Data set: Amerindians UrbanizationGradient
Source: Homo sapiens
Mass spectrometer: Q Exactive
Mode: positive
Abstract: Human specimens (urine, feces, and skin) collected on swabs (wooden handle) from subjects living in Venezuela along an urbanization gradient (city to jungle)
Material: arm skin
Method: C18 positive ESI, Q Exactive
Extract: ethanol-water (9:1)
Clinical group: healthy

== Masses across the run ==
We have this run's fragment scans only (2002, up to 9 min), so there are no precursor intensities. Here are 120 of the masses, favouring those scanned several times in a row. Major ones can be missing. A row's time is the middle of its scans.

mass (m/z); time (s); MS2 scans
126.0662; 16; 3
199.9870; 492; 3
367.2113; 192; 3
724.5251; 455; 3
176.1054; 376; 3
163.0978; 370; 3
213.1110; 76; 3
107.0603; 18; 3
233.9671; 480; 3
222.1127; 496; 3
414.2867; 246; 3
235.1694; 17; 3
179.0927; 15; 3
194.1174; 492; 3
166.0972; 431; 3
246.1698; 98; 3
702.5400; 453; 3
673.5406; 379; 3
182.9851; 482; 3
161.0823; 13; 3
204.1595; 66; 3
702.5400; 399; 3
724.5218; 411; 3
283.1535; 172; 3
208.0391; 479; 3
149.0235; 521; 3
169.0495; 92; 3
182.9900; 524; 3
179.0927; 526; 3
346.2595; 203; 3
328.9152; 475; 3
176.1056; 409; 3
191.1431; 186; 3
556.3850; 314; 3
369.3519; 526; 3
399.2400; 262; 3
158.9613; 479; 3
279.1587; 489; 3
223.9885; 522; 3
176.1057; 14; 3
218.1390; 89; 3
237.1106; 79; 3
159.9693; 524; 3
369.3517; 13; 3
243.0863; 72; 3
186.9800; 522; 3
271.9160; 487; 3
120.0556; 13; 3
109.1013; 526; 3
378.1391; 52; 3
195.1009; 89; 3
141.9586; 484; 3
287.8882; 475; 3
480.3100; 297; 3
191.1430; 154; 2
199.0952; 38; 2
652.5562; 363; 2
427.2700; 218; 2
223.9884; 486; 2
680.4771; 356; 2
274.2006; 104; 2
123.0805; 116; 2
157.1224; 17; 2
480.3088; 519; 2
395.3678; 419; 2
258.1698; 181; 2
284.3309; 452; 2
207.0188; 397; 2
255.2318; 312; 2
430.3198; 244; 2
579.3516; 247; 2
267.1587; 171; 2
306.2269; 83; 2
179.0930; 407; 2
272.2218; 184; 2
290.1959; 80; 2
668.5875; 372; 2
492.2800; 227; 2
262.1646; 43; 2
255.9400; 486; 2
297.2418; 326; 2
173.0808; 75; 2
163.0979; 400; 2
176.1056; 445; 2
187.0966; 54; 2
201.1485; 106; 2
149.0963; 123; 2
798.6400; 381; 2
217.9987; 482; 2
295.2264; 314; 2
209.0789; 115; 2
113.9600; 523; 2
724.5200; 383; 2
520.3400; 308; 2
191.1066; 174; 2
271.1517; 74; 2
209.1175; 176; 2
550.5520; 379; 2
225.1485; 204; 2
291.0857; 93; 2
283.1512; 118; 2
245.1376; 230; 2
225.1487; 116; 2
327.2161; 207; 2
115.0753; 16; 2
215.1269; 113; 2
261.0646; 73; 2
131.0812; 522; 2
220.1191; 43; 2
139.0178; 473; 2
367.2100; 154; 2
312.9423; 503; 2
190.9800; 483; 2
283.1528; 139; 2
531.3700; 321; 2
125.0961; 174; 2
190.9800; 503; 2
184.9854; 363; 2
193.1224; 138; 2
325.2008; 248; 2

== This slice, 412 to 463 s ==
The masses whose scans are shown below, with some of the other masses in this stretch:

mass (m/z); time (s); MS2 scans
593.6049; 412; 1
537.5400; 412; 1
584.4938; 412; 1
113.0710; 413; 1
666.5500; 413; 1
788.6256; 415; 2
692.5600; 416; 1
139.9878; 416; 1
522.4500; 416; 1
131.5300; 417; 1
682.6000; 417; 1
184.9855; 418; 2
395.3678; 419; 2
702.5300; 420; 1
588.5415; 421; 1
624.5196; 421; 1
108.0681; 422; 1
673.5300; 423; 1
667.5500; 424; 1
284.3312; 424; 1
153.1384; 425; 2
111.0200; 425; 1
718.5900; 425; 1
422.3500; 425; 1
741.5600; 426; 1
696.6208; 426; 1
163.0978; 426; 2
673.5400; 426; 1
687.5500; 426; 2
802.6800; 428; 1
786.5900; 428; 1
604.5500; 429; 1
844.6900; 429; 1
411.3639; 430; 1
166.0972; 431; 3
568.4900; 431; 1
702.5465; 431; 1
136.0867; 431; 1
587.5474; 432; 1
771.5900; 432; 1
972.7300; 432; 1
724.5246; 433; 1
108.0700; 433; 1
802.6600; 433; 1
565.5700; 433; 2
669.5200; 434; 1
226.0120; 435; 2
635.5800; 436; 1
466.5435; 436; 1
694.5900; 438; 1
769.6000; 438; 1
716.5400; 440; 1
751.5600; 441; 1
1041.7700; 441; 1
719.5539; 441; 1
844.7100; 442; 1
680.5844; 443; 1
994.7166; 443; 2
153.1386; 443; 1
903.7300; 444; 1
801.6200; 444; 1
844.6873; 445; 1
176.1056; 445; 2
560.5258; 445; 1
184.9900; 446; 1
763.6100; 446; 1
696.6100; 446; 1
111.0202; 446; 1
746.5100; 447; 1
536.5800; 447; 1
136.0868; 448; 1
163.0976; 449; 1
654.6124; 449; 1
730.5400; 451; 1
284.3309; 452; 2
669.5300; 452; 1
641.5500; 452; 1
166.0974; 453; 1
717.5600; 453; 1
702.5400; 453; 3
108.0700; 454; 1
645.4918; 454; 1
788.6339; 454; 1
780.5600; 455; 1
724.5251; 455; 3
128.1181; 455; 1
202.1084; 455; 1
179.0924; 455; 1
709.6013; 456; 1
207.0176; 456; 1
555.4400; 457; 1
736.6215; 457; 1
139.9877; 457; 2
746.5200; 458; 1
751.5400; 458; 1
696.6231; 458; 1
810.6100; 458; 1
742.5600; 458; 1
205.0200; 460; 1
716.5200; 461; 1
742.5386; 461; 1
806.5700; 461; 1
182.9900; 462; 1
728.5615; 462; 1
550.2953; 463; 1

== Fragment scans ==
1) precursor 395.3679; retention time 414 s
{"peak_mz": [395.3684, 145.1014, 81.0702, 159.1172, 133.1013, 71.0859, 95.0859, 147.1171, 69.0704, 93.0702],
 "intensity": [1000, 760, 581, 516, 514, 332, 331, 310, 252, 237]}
Likely formula C29H50O2 ([M+H-2H2O]+, ion C29H47+). Confidence 0.86. Class: Steroids and steroid derivatives.
Peak formulas, by exact mass: 69.0704 C5H9+ | 71.0859 C5H11+ | 81.0702 C6H9+ | 93.0702 C7H9+ | 95.0859 C7H11+ | 145.1014 C11H13+ | 147.1171 C11H15+ | 159.1172 C12H15+ | 395.3684 C29H47+ (precursor)

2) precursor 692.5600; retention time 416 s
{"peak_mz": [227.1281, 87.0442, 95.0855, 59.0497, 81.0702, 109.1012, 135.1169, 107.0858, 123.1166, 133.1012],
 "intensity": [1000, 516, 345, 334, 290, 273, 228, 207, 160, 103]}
Tentative formulas, best first: C38H79NO7P+, score 0.51; C45H74NO4+, score 0.47. The first would be C38H78NO7P as [M+H]+. If C38H79NO7P+: fragments: 227.1281 C12H19O4+, 135.1169 C10H15+, 123.1166 C9H15+, 109.1012 C8H13+, 107.0858 C8H11+, 95.0855 C7H11+, 87.0442 C4H7O2+, 81.0702 C6H9+, 59.0497 C3H7O+.

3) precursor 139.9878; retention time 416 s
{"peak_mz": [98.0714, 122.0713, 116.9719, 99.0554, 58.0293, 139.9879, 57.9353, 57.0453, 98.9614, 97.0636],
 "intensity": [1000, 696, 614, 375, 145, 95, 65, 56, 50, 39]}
Reads as inorganic or metal-containing ion. This scan alone may not settle the call. Confidence 0.78.

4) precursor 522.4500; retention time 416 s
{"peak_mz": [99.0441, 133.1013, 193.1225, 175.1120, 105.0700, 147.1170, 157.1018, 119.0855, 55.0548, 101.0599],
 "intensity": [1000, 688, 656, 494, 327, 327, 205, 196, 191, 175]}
Tentative formulas, best first: C32H60NO4+, score 0.63. If C32H60NO4+: assigned ions: 193.1225 C12H17O2+, 175.1120 C12H15O+, 157.1018 C12H13+, 147.1170 C11H15+, 119.0855 C9H11+, 105.0700 C8H9+, 101.0599 C5H9O2+, 99.0441 C5H7O2+, 55.0548 C4H7+.

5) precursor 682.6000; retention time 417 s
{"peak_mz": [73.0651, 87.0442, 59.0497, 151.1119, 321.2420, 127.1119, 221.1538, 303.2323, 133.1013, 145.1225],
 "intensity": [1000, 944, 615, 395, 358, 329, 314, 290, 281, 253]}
Tentative formulas, best first: C41H80NO6+, score 0.64. The first would be C41H76O6 as [M+NH4]+. If C41H80NO6+: peaks explained: 321.2420 C20H33O3+, 303.2323 C20H31O2+, 221.1538 C14H21O2+, 151.1119 C10H15O+, 145.1225 C8H17O2+, 127.1119 C8H15O+, 87.0442 C4H7O2+, 73.0651 C4H9O+, 59.0497 C3H7O+.

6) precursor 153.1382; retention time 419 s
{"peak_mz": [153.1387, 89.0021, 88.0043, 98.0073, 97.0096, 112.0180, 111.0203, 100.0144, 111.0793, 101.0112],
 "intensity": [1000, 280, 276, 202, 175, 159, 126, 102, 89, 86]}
Ion formula probably C9H17N2+. This spectrum alone may not be enough to confirm it. Much of the strong signal is not assigned to this ion.

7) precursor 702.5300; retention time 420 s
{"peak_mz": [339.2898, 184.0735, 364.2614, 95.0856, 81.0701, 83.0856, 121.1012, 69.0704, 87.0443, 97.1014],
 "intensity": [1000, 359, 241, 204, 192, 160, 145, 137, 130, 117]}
Low-mass fragments fit 97.1014 C7H13+, 95.0856 C7H11+, 87.0443 C4H7O2+, 83.0856 C6H11+, 81.0701 C6H9+, 69.0704 C5H9+.

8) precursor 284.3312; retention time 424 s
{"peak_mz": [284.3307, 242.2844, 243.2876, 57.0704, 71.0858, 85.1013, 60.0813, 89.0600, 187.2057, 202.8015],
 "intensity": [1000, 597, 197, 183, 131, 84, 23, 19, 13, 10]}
The ion is C19H42N+. Confidence 1.00. Class: Organonitrogen compounds.
Peak formulas, by exact mass: 57.0704 C4H9+ | 71.0858 C5H11+ | 85.1013 C6H13+ (C13H29N lost) | 242.2844 C16H36N+ (C3H6 lost) | 284.3307 C19H42N+ (precursor)

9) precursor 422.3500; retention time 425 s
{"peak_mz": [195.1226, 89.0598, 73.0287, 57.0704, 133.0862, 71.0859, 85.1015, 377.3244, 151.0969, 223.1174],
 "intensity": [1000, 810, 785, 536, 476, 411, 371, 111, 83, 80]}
Likely formula C22H44O6 ([M+NH4]+, ion C22H48NO6+). Confidence 0.94. Class: Carboxylic acids and derivatives.
Possible structures for C22H44O6 [M+NH4]+ (probability): CCCCCCCCCCCCCOCCOCCOCCOCCOC=O (in silico), p=0.20 | none of these, p=0.80
Peak formulas, by exact mass: 57.0704 C4H9+ | 71.0859 C5H11+ | 73.0287 C3H5O2+ | 85.1015 C6H13+ | 151.0969 C6H15O4+ | 195.1226 C8H19O5+ | 223.1174 C9H19O6+ (C13H29N lost)

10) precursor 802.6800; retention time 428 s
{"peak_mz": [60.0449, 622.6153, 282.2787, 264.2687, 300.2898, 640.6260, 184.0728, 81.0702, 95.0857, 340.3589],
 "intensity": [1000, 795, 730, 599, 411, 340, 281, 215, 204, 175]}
Likely formula C46H91NO9 ([M+H]+, ion C46H92NO9+). Confidence 0.95. Class: Fatty Acyls.
Peak formulas, by exact mass: 60.0449 C2H6NO+ | 81.0702 C6H9+ | 95.0857 C7H11+ | 264.2687 C18H34N+ | 282.2787 C18H36NO+ | 300.2898 C18H38NO2+ | 340.3589 C22H46NO+ | 622.6153 C40H80NO3+ (C6H12O6 lost) | 640.6260 C40H82NO4+ (C6H10O5 lost)

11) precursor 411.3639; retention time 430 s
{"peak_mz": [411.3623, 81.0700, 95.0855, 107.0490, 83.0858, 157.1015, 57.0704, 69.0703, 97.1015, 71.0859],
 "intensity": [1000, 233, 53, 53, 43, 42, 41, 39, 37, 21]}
Likely formula C29H46O ([M+H]+, ion C29H47O+). Confidence 0.81. Class: Steroids and steroid derivatives.
Possible structures (probability): Stigmasta-3,5-dien-7-one, CCC(CCC(C)C1CCC2C3C(=O)C=C4C=CCCC4(C)C3CCC12C)C(C)C as [M+H]+, p=0.32 | CCC(CCC(C)C1CCC2C3C(=O)C=C4CC(O)CCC4(C)C3CCC12C)C(C)C as [M+H-H2O]+, p=0.06 | Stigmasta-4,6-dien-3-one, CCC(CCC(C)C1CCC2C3C=CC4=CC(=O)CCC4(C)C3CCC12C)C(C)C as [M+H]+, p=0.04 | none of these, p=0.58
Peak formulas, by exact mass: 57.0704 C4H9+ | 69.0703 C5H9+ | 71.0859 C5H11+ | 81.0700 C6H9+ | 83.0858 C6H11+ | 95.0855 C7H11+ | 97.1015 C7H13+ | 107.0490 C7H7O+ | 157.1015 C12H13+ | 411.3623 C29H47O+ (precursor)

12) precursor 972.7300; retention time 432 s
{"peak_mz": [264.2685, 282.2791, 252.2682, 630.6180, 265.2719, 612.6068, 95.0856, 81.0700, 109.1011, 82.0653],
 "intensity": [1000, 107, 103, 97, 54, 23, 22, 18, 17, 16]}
Likely formula C54H101NO13 ([M+H]+, ion C54H102NO13+). Confidence 0.98. Class: Sphingolipids.
Peak formulas, by exact mass: 252.2682 C17H34N+ | 264.2685 C18H34N+ | 282.2791 C18H36NO+ | 630.6180 C42H80NO2+

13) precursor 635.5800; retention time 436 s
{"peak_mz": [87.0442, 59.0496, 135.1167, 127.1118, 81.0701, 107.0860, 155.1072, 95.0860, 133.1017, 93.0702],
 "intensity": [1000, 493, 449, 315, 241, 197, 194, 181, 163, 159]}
Tentative formulas, best first: C41H79O2S+, score 0.30. Low-mass fragments fit 155.1072 C9H15O2+, 135.1167 C10H15+, 107.0860 C8H11+, 95.0860 C7H11+, 93.0702 C7H9+, 87.0442 C4H7O2+, 81.0701 C6H9+, 59.0496 C3H7O+.

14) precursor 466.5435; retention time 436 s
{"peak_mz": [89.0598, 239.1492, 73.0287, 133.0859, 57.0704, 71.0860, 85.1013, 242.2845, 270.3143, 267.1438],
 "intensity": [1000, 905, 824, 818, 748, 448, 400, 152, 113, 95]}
Low-mass fragments fit 89.0598 C4H9O2+, 85.1013 C6H13+, 73.0287 C3H5O2+, 71.0860 C5H11+, 57.0704 C4H9+.

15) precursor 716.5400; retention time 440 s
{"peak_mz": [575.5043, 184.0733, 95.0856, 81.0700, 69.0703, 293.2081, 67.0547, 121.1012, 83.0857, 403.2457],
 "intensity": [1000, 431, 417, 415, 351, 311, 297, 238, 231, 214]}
Low-mass fragments fit 95.0856 C7H11+, 83.0857 C6H11+, 81.0700 C6H9+, 69.0703 C5H9+, 67.0547 C5H7+.

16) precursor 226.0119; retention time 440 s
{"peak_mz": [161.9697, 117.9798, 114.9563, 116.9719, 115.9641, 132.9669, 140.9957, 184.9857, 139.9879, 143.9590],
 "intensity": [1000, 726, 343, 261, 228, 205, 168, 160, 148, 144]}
Reads as inorganic or metal-containing ion. Confidence 0.80.

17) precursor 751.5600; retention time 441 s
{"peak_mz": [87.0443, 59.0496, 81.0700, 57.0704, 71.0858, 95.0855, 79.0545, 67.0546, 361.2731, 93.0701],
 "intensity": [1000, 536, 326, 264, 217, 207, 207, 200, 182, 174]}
Tentative formulas, best first: C39H80N2O9P+, score 0.20. Low-mass fragments fit 95.0855 C7H11+, 93.0701 C7H9+, 87.0443 C4H7O2+, 81.0700 C6H9+, 79.0545 C6H7+, 71.0858 C5H11+, 67.0546 C5H7+, 59.0496 C3H7O+, 57.0704 C4H9+.

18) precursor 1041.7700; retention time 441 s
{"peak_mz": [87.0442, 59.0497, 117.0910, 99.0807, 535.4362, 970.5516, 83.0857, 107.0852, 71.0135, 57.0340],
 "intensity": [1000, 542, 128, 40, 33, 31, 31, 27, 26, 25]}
Low-mass fragments fit 87.0442 C4H7O2+, 59.0497 C3H7O+.

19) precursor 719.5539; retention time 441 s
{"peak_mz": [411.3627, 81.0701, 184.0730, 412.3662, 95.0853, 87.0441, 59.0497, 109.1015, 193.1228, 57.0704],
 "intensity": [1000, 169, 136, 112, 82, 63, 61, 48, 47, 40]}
Low-mass fragments fit 95.0853 C7H11+, 87.0441 C4H7O2+, 81.0701 C6H9+, 59.0497 C3H7O+.

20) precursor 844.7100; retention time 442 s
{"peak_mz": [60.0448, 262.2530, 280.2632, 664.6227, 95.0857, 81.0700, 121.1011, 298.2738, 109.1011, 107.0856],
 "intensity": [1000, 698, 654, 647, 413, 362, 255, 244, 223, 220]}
Low-mass fragments fit 109.1011 C8H13+, 107.0856 C8H11+, 95.0857 C7H11+, 81.0700 C6H9+, 60.0448 C2H6NO+.

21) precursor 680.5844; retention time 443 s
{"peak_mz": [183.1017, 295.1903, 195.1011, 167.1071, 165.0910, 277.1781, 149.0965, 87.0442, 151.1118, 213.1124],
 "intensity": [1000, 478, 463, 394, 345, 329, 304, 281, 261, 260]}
Tentative formulas, best first: C41H78NO6+, score 0.61. The first would be C41H74O6 as [M+NH4]+. If C41H78NO6+: peaks explained: 295.1903 C17H27O4+, 213.1124 C11H17O4+, 195.1011 C11H15O3+, 183.1017 C10H15O3+, 167.1071 C10H15O2+, 165.0910 C10H13O2+, 151.1118 C10H15O+, 149.0965 C10H13O+, 87.0442 C4H7O2+.

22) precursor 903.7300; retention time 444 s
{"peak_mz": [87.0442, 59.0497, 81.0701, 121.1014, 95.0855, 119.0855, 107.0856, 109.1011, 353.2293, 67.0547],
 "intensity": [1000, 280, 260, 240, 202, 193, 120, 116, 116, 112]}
Ion formula probably C57H98NaO6+.

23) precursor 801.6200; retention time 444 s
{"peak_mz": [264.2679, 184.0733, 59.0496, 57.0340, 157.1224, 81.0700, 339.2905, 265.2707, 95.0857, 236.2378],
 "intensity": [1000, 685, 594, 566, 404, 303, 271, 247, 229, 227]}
Low-mass fragments fit 95.0857 C7H11+, 81.0700 C6H9+, 59.0496 C3H7O+, 57.0340 C3H5O+.

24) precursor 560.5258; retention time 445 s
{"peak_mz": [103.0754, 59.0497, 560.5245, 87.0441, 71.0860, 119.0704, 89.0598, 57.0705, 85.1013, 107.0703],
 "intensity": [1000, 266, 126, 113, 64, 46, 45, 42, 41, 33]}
Tentative formulas, best first: C33H70NO5+, score 0.87. The first would be C33H66O5 as [M+NH4]+. If C33H70NO5+: fragments: 119.0704 C5H11O3+, 103.0754 C5H11O2+, 87.0441 C4H7O2+, 85.1013 C6H13+, 71.0860 C5H11+, 59.0497 C3H7O+, 57.0705 C4H9+.

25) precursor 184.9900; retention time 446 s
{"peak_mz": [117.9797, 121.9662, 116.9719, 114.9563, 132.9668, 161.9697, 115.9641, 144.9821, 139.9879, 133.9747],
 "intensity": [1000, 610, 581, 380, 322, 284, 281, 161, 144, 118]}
Reads as inorganic or metal-containing ion. Confidence 0.80.

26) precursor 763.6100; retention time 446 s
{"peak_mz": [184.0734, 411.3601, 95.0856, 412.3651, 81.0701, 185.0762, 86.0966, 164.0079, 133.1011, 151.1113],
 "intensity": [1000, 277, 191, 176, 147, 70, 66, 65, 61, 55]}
Tentatively the lipid SM 40:4;O2 (C45H85N2O6P, [M+H-H2O]+). Confidence 0.58.
Peak formulas, by exact mass: 81.0701 C6H9+ | 86.0966 C5H12N+ | 95.0856 C7H11+ | 151.1113 C10H15O+ | 184.0734 C5H15NO4P+

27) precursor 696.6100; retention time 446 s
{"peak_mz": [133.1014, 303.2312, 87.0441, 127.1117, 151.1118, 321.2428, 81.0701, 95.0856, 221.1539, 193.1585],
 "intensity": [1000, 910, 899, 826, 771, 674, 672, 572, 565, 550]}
Ion formula probably C42H82NO6+. This scan alone may not settle the call. Confidence 0.61.
Peak formulas, by exact mass: 81.0701 C6H9+ | 87.0441 C4H7O2+ | 95.0856 C7H11+ | 127.1117 C8H15O+ | 151.1118 C10H15O+ | 193.1585 C13H21O+ | 221.1539 C14H21O2+ | 303.2312 C20H31O2+ | 321.2428 C20H33O3+

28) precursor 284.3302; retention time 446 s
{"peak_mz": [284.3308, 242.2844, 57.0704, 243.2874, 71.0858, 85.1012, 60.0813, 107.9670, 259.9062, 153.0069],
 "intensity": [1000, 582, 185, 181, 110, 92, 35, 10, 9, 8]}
The ion is C19H42N+. Confidence 1.00. Class: Organonitrogen compounds.
Peak formulas, by exact mass: 57.0704 C4H9+ | 60.0813 C3H10N+ | 71.0858 C5H11+ | 85.1012 C6H13+ (C13H29N lost) | 242.2844 C16H36N+ (C3H6 lost) | 284.3308 C19H42N+ (precursor)

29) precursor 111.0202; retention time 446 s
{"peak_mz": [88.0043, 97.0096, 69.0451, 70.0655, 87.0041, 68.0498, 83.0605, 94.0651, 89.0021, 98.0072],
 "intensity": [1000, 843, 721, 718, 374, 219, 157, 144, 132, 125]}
No annotation.

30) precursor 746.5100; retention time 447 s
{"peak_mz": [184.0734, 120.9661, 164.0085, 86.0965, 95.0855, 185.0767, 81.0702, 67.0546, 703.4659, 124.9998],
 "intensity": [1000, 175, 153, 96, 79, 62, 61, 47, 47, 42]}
Ion formula probably C41H74NNaO7P+. Confidence 0.72. Class: Glycerophospholipids.
Peak formulas, by exact mass: 67.0546 C5H7+ | 81.0702 C6H9+ | 86.0965 C5H12N+ | 95.0855 C7H11+ | 164.0085 C2H8NNaO4P+ | 703.4659 C39H69NaO7P+ (C2H5N lost)

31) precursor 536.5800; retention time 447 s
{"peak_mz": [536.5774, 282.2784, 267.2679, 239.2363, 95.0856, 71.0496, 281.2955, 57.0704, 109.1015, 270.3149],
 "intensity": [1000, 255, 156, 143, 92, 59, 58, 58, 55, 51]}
Low-mass fragments fit 109.1015 C8H13+, 95.0856 C7H11+, 71.0496 C4H7O+, 57.0704 C4H9+.

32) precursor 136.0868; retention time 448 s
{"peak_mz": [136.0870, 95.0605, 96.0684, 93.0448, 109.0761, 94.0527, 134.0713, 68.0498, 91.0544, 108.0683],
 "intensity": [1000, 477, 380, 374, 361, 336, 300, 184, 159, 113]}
The ion is C7H10N3+. Confidence 1.00.
Peak formulas, by exact mass: 68.0498 C4H6N+ (C3H4N2 lost) | 93.0448 C5H5N2+ (C2H5N lost) | 94.0527 C5H6N2+• | 95.0605 C5H7N2+ (C2H3N lost) | 108.0683 C6H8N2+• | 109.0761 C6H9N2+ (HCN lost) | 136.0870 C7H10N3+ (precursor)

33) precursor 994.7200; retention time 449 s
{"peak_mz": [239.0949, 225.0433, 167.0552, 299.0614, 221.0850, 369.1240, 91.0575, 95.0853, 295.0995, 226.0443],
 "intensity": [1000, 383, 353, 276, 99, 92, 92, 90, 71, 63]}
Reads as siloxane background ion. Confidence 0.95.

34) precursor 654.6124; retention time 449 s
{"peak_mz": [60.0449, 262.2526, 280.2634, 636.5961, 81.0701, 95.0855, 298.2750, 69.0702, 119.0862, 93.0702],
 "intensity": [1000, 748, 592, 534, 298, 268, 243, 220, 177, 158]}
Low-mass fragments fit 119.0862 C9H11+, 95.0855 C7H11+, 93.0702 C7H9+, 81.0701 C6H9+, 69.0702 C5H9+, 60.0449 C2H6NO+.

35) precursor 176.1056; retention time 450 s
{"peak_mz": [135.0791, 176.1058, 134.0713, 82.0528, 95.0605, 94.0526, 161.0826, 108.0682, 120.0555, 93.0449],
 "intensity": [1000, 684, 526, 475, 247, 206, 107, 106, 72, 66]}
Low-mass fragments fit 134.0713 C7H8N3+, 120.0555 C6H6N3+.

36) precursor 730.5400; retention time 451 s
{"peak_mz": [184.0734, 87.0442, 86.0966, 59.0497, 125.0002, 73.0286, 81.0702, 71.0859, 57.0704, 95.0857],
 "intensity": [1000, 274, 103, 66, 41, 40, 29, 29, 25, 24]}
Lipid: PC 32:2 (C40H76NO8P, [M+H]+).
Peak formulas, by exact mass: 59.0497 C3H7O+ | 73.0286 C3H5O2+ | 86.0966 C5H12N+ | 87.0442 C4H7O2+ | 125.0002 C2H6O4P+ | 184.0734 C5H15NO4P+

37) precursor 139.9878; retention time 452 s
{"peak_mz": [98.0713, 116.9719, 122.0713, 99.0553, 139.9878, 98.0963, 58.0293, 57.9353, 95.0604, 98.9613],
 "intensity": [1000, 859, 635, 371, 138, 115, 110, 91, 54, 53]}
Reads as inorganic or metal-containing ion. This scan alone may not settle the call. Confidence 0.78.

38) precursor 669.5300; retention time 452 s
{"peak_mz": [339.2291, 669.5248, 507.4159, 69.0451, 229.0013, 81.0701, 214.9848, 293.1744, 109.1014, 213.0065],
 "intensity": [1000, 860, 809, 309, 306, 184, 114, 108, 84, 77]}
Low-mass fragments fit 109.1014 C8H13+, 81.0701 C6H9+, 69.0451 C3H5N2+.

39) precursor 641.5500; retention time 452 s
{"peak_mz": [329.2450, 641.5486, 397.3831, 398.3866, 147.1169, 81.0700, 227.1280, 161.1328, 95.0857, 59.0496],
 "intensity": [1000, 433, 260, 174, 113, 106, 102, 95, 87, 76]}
Ion formula probably C42H73O4+. This ion alone may not settle the call.

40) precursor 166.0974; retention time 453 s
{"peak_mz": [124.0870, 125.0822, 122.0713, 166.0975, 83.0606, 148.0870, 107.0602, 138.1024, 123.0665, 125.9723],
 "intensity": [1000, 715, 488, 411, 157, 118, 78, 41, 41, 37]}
Likely formula C8H11N3O ([M+H]+, ion C8H12N3O+). Confidence 0.88.
Possible structures for C8H11N3O [M+H]+ (probability): N-[(2-methylpyrimidin-4-yl)methyl]acetamide, CC(=O)NCc1ccnc(C)n1, p=0.05 | CC(=O)Cc1cnc(C)nc1N (in silico), p=0.05 | Cc1ncc(CCC=O)c(N)n1 (in silico), p=0.03 | none of these, p=0.87
Peak formulas, by exact mass: 83.0606 C4H7N2+ (C4H5NO lost) | 107.0602 C6H7N2+ (C2H5NO lost) | 122.0713 C6H8N3+ (C2H4O lost) | 124.0870 C6H10N3+ (C2H2O lost) | 138.1024 C7H12N3+ (CO lost) | 148.0870 C8H10N3+ (H2O lost) | 166.0975 C8H12N3O+ (precursor)

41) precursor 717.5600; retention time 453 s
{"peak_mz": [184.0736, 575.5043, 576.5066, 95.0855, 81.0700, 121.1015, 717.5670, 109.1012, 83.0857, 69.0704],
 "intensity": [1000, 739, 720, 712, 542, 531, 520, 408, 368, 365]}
Low-mass fragments fit 109.1012 C8H13+, 95.0855 C7H11+, 83.0857 C6H11+, 81.0700 C6H9+, 69.0704 C5H9+.

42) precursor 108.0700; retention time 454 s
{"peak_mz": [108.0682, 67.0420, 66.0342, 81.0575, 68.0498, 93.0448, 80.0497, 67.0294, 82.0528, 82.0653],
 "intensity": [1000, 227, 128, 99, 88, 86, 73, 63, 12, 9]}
Low-mass fragments fit 93.0448 C5H5N2+, 80.0497 C5H6N+, 68.0498 C4H6N+, 67.0294 C3H3N2+, 66.0342 C4H4N+.

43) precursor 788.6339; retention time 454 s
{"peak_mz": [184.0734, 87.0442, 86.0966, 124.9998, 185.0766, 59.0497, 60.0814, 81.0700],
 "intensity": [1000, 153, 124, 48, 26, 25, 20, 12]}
Low-mass fragments fit 87.0442 C4H7O2+, 86.0966 C5H12N+.

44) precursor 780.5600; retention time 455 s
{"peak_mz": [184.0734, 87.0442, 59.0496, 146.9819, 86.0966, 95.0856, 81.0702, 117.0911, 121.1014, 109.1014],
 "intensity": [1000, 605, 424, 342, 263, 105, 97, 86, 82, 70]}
Low-mass fragments fit 109.1014 C8H13+, 95.0856 C7H11+, 87.0442 C4H7O2+, 86.0966 C5H12N+, 81.0702 C6H9+, 59.0496 C3H7O+.

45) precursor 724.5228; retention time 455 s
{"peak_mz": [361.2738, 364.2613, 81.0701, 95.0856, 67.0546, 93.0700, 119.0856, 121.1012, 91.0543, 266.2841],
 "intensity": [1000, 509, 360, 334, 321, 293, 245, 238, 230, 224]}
Tentatively the lipid PE O-34:2 (C39H76NO7P, [M+Na]+). This scan alone may not settle the call. Confidence 0.61.
Peak formulas, by exact mass: 67.0546 C5H7+ | 81.0701 C6H9+ | 91.0543 C7H7+ | 93.0700 C7H9+ | 95.0856 C7H11+ | 119.0856 C9H11+ | 266.2841 C18H36N+ | 361.2738 C23H37O3+

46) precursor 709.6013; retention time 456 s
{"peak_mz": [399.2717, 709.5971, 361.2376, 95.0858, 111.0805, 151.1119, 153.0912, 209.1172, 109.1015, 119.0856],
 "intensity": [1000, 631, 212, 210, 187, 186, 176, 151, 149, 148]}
Low-mass fragments fit 151.1119 C10H15O+, 119.0856 C9H11+, 109.1015 C8H13+, 95.0858 C7H11+.

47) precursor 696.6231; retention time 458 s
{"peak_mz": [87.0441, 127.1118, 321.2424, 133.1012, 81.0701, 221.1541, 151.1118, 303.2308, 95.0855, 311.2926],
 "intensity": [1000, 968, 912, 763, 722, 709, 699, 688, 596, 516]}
Tentative formulas, best first: C41H82N3O5+, score 0.08. Low-mass fragments fit 95.0855 C7H11+, 87.0441 C4H7O2+, 81.0701 C6H9+.

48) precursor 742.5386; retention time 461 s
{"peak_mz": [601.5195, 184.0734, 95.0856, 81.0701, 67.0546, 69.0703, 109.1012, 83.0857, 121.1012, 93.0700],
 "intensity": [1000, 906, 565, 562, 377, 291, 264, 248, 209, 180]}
The ion is C41H77NO8P+. Confidence 1.00. Class: Glycerophospholipids.
Peak formulas, by exact mass: 67.0546 C5H7+ | 69.0703 C5H9+ | 81.0701 C6H9+ | 83.0857 C6H11+ | 93.0700 C7H9+ | 95.0856 C7H11+ | 109.1012 C8H13+ | 184.0734 C5H15NO4P+ | 601.5195 C39H69O4+ (C2H8NO4P lost)

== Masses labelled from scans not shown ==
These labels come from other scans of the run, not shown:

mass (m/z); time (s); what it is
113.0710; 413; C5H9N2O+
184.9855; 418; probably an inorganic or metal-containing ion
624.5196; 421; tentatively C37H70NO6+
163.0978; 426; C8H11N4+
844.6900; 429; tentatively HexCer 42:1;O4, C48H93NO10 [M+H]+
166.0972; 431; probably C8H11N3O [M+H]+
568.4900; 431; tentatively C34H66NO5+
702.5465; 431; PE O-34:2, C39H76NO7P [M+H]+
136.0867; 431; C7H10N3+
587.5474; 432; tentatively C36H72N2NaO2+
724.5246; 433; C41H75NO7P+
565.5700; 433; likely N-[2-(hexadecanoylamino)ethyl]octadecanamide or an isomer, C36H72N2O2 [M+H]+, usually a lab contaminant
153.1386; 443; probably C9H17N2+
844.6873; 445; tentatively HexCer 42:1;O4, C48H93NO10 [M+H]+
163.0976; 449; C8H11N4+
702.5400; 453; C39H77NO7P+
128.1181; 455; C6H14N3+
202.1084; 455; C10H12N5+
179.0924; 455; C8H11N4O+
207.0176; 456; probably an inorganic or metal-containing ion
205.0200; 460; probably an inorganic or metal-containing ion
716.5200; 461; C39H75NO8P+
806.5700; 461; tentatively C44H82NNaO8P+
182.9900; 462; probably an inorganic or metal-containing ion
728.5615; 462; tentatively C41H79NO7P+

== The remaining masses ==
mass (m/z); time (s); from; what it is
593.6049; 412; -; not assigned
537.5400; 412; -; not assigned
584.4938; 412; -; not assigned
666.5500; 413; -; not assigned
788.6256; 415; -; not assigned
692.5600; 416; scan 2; not assigned
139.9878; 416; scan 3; probably an inorganic or metal-containing ion
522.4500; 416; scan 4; not assigned
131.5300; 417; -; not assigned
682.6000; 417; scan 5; not assigned
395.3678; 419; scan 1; probably C29H50O2 [M+H-2H2O]+
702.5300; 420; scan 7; not assigned
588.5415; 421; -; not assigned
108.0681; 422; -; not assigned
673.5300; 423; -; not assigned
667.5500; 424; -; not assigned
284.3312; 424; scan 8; C19H42N+
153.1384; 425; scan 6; tentatively C9H17N2+ (the spectrum may be mixed)
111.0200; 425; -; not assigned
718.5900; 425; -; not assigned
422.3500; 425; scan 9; probably C22H44O6 [M+NH4]+
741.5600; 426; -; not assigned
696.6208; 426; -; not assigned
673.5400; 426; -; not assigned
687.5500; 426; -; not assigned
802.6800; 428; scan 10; probably C46H91NO9 [M+H]+
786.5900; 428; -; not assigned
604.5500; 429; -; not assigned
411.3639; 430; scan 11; probably C29H46O [M+H]+
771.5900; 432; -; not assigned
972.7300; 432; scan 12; probably C54H101NO13 [M+H]+
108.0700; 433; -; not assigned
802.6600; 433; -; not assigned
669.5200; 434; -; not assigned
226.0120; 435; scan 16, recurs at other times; probably an inorganic or metal-containing ion (perhaps background, or a peak's tail)
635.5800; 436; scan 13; not assigned
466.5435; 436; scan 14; not assigned
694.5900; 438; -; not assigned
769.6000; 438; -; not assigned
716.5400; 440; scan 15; not assigned
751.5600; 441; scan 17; not assigned
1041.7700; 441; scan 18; not assigned
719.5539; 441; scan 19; not assigned
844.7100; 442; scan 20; not assigned
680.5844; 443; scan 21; not assigned
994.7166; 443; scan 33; probably a siloxane background ion
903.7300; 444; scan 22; perhaps an isotope peak of C57H98NaO6+
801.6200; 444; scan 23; not assigned
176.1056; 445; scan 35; not assigned
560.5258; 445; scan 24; not assigned
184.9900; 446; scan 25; probably an inorganic or metal-containing ion
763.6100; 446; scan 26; tentatively SM 40:4;O2, C45H85N2O6P [M+H-H2O]+
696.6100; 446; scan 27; tentatively C42H82NO6+
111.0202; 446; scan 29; not assigned
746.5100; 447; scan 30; tentatively C41H74NNaO7P+
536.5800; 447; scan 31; not assigned
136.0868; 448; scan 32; C7H10N3+
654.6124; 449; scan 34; not assigned
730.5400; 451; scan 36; PC 32:2, C40H76NO8P [M+H]+
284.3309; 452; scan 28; C19H42N+
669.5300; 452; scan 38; not assigned
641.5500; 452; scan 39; tentatively C42H73O4+
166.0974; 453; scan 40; probably C8H11N3O [M+H]+
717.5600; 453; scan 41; not assigned
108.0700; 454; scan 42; not assigned
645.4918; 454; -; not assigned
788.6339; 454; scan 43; not assigned
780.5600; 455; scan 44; not assigned
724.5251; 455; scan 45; tentatively PE O-34:2, C39H76NO7P [M+Na]+
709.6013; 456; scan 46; not assigned
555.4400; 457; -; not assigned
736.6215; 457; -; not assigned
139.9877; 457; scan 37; probably an inorganic or metal-containing ion
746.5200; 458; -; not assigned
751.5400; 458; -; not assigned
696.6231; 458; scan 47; not assigned
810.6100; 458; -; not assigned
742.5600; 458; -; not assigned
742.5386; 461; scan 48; C41H77NO8P+
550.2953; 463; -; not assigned